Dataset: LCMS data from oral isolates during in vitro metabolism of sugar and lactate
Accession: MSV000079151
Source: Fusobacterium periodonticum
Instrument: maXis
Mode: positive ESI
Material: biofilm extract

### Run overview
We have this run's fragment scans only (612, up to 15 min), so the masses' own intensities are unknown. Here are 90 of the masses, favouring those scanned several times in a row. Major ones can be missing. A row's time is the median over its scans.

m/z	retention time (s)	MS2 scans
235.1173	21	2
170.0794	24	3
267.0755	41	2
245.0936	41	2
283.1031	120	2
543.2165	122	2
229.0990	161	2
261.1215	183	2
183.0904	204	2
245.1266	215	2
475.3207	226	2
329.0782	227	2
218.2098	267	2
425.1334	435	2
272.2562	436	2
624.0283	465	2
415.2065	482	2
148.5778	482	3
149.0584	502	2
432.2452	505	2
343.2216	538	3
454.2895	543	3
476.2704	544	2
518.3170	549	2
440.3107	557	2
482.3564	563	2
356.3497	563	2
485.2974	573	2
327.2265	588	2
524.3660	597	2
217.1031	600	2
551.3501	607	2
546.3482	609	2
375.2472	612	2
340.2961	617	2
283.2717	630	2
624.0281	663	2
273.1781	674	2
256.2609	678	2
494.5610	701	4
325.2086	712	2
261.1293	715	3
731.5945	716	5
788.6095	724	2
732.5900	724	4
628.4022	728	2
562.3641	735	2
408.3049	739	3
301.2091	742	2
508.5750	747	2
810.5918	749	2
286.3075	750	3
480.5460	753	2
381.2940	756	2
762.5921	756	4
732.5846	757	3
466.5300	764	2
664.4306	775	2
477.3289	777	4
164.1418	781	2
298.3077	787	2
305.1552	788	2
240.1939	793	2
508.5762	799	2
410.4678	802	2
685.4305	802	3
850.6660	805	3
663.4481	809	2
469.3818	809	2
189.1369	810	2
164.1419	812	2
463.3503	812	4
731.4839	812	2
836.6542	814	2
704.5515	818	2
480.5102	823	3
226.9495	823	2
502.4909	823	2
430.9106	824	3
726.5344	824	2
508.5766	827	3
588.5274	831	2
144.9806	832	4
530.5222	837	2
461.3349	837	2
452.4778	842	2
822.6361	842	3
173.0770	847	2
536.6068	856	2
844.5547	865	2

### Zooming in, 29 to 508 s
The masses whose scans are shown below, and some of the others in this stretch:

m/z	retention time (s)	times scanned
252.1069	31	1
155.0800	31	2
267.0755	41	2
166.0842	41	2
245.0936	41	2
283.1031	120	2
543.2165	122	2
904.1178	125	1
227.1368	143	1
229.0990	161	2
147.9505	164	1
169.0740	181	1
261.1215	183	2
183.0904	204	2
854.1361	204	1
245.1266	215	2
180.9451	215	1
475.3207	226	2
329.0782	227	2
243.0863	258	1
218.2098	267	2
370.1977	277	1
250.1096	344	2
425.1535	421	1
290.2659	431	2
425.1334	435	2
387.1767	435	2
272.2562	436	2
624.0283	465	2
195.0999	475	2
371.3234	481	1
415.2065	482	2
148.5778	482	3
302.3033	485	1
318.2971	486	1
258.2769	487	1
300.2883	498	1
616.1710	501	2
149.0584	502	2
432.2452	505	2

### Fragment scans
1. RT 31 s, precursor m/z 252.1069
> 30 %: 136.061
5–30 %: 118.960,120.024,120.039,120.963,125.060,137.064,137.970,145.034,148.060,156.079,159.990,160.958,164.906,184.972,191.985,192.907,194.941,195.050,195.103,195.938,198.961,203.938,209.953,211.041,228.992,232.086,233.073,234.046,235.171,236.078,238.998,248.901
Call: Best ion formula, uncertain: C10H14N5O3+. This scan alone may not settle the call.

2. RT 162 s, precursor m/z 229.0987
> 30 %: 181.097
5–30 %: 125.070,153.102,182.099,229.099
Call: [M+H]+ of C10H16N2O2S; a weak lead is cyclo(methionylpropyl), CSCCC1NC(=O)C2CCCN2C1=O or something close to it. This scan alone may not settle the call.
Assigned peaks:
229.099 C10H17N2O2S+ precursor
181.097 C9H13N2O2+ (CH4S lost)
153.102 C8H13N2O+ (C2H4OS lost)
125.070 C6H9N2O+

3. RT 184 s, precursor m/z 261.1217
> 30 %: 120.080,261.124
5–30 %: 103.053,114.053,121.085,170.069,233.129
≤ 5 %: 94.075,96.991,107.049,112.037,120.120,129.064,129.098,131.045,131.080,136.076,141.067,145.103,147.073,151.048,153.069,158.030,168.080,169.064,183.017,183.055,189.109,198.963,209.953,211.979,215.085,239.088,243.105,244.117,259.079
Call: C14H17N2O3+; most likely C14H16N2O3 as [M+H]+. No structure assigned. This scan alone may not settle the call.
Ranked candidates for C14H16N2O3 [M+H]+:
17% cyclo(Phe-4-Hyp), O=C1C(Cc2ccccc2)N=C(O)C2CC(O)CN12
3% cyclo(-L-Phe-D-6-Hyp), O=C1C(Cc2ccccc2)N=C(O)C2(O)CCCN12
80% other
Assigned peaks:
261.124 C14H17N2O3+ precursor
233.129 C13H17N2O2+ (CO lost)
183.055 C11H7N2O+
169.064 C12H9O+ (C2H8N2O2 lost)
168.080 C12H10N+ (C2H7NO3 lost)
153.069 C12H9+
151.048 C7H7N2O2+
141.067 C6H9N2O2+
136.076 C8H10NO+
131.080 C5H11N2O2+
131.045 C4H7N2O3+
129.064 C5H9N2O2+
120.080 C8H10N+
114.053 C5H8NO2+
112.037 C5H6NO2+
107.049 C7H7O+
103.053 C8H7+
96.991 C4HO3+

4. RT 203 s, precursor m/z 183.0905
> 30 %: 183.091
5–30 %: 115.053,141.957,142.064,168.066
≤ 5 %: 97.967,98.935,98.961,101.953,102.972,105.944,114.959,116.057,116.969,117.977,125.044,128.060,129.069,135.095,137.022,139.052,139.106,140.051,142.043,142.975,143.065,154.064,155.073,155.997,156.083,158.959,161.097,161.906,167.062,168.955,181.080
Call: Ion formula C12H11N2+; adduct and structure open. This scan alone may not settle the call.

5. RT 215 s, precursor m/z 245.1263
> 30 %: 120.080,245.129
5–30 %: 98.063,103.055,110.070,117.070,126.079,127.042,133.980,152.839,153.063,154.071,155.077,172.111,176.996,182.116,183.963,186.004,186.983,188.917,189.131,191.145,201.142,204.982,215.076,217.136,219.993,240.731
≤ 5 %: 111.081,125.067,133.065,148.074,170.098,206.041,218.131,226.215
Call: Ion formula C14H17N2O2+; adduct and structure open. This scan alone may not settle the call.

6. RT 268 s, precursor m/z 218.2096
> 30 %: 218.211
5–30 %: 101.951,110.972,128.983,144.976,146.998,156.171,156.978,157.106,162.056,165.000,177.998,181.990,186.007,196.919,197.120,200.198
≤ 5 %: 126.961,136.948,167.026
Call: Best ion formula, uncertain: C12H28NO2+. This scan alone may not settle the call.

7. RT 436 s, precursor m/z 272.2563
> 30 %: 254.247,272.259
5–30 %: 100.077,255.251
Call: C16H34NO2+; most likely C16H33NO2 as [M+H]+. No structure assigned. This scan alone may not settle the call.
Assigned peaks:
272.259 C16H34NO2+ precursor
254.247 C16H32NO+ (H2O lost)
100.077 C5H10NO+

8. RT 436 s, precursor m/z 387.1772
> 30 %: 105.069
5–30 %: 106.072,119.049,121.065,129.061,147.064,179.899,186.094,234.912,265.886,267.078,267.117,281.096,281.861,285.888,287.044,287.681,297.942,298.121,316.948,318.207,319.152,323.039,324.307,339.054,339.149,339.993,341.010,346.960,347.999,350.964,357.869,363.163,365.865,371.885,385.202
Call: Best ion formula, uncertain: C22H27O6+. This scan alone may not settle the call. Some main peaks are unassigned, so the spectrum may be mixed.

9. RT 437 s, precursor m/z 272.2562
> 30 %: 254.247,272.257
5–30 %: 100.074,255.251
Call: C16H34NO2+; most likely C16H33NO2 as [M+H]+. No structure assigned. This scan alone may not settle the call.
Assigned peaks:
272.257 C16H34NO2+ precursor
254.247 C16H32NO+ (H2O lost)
100.074 C5H10NO+

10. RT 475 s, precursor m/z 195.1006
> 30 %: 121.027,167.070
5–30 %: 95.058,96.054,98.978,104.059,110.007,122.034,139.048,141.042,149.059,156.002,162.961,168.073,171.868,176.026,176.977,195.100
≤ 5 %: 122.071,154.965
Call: C11H15O3+; most likely C11H14O3 as [M+H]+. No structure assigned. This scan alone may not settle the call.
Ranked candidates for C11H14O3 [M+H]+:
12% Ethyl 4-ethoxybenzoate, CCOC(=O)c1ccc(OCC)cc1
4% 2,6-diethoxy-4-methylidenecyclohexa-2,5-dien-1-one, C=C1C=C(OCC)C(=O)C(OCC)=C1
84% other
Assigned peaks:
195.100 C11H15O3+ precursor
167.070 C9H11O3+ (C2H4 lost)
149.059 C9H9O2+ (C2H6O lost)
121.027 C7H5O2+ (C4H10O lost)

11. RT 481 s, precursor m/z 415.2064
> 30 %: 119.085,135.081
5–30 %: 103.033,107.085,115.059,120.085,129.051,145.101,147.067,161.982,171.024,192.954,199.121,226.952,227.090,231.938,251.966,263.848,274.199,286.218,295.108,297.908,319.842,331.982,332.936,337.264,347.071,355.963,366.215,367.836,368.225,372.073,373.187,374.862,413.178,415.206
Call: Best ion formula, uncertain: C22H32NaO6+. This scan alone may not settle the call.
Assigned peaks:
415.206 C22H32NaO6+ precursor
147.067 C6H11O4+
145.101 C11H13+
135.081 C9H11O+
129.051 C4H10NaO3+
119.085 C9H11+
107.085 C8H11+

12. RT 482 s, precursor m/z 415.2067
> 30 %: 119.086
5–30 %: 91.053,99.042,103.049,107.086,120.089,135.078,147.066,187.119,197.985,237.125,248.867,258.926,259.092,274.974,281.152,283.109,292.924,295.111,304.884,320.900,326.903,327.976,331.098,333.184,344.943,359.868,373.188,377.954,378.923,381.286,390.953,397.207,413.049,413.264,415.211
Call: Best ion formula, uncertain: C22H32NaO6+. This scan alone may not settle the call.
Assigned peaks:
415.211 C22H32NaO6+ precursor
295.111 C13H20NaO6+
259.092 C13H16NaO4+
237.125 C15H18NaO+
147.066 C6H11O4+
135.078 C7H12NaO+
119.086 C9H11+
107.086 C8H11+
99.042 C3H8NaO2+

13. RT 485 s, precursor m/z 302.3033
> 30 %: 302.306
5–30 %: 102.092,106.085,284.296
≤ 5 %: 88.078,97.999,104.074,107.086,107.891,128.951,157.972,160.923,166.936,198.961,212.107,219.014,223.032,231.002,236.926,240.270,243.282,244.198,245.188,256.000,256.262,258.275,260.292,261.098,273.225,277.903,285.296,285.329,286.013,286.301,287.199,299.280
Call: Best ion formula, uncertain: C18H40NO2+. This scan alone may not settle the call.
Assigned peaks:
302.306 C18H40NO2+ precursor
284.296 C18H38NO+ (H2O lost)
256.262 C16H34NO+ (C2H6O lost)
240.270 C16H34N+ (C2H6O2 lost)
106.085 C4H12NO2+
102.092 C5H12NO+

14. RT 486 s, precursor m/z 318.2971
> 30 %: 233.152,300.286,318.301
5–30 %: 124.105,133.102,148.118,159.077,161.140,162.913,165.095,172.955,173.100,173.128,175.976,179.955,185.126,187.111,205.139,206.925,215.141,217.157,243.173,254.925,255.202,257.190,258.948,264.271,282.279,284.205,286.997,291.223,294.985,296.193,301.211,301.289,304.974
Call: Losses from the precursor: H2O to 300.286. By mass alone: 161.140 C6H17N4O+.

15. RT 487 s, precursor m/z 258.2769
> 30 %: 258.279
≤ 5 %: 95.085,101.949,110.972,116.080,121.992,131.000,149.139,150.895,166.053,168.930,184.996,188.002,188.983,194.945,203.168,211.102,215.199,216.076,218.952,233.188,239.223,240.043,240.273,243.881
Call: Best ion formula, uncertain: C16H36NO+. This scan alone may not settle the call.

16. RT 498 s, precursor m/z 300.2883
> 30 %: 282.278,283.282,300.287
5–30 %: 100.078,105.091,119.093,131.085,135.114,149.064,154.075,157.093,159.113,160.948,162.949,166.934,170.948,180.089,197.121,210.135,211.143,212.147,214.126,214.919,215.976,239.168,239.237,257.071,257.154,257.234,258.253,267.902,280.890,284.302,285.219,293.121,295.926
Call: Best ion formula, uncertain: C18H38NO2+.

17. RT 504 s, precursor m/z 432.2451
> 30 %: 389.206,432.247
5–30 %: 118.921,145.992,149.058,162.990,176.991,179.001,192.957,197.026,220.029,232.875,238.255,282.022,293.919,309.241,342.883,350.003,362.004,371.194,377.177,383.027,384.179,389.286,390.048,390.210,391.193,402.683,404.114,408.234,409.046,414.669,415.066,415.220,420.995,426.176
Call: A weak lead: LPE O-14:1, C19H40NO6P, [M+Na]+. Another ion of the same compound would help confirm this.
Assigned peaks:
432.247 C19H40NNaO6P+ precursor
415.220 C19H37NaO6P+ (NH3 lost)
389.206 C17H35NaO6P+ (C2H5N lost)
371.194 C17H33NaO5P+ (C2H7NO lost)
309.241 C17H34NaO3+
238.255 C16H32N+
176.991 C3H7NaO5P+

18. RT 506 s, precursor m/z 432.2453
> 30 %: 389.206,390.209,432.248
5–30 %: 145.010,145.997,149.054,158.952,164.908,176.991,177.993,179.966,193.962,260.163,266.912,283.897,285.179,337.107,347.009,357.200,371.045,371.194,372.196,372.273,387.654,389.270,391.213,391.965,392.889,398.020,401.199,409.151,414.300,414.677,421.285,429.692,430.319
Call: Best ion formula, uncertain: C19H40NNaO6P+. Another ion of the same compound would help confirm this.

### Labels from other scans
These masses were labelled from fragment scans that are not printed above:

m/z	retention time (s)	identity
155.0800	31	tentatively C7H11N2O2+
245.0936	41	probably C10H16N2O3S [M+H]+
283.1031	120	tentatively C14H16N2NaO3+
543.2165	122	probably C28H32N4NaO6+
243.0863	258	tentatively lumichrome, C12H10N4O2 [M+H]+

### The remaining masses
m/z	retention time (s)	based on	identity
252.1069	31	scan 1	tentatively C10H14N5O3+
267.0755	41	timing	probably [M+Na]+ of the molecule that gives 245.0936 (C10H16N2O3S)
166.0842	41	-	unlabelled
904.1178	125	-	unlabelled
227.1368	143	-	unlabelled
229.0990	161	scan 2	tentatively cyclo(methionylpropyl) or an isomer, C10H16N2O2S [M+H]+
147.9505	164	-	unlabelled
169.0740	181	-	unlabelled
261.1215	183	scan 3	probably C14H16N2O3 [M+H]+
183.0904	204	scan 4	probably C12H11N2+
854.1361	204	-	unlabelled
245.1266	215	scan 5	probably C14H17N2O2+
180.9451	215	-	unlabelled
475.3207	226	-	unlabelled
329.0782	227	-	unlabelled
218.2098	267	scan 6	tentatively C12H28NO2+
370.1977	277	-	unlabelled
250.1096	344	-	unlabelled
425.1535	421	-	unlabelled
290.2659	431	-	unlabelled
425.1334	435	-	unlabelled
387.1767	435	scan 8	tentatively C22H27O6+ (the spectrum may be mixed)
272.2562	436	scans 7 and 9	probably C16H33NO2 [M+H]+
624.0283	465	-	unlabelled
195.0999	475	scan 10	probably C11H14O3 [M+H]+
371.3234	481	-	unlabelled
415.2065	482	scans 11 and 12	tentatively C22H32NaO6+
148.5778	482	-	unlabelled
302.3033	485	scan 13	tentatively C18H40NO2+
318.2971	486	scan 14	unlabelled
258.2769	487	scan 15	tentatively C16H36NO+
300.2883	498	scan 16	tentatively C18H38NO2+
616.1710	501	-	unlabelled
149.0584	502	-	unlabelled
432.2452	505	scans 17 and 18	tentatively LPE O-14:1, C19H40NO6P [M+Na]+

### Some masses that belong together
- At 41 s, 2 masses probably come from one molecule, C10H16N2O3S: 245.0936 [M+H]+ and 267.0755 [M+Na]+.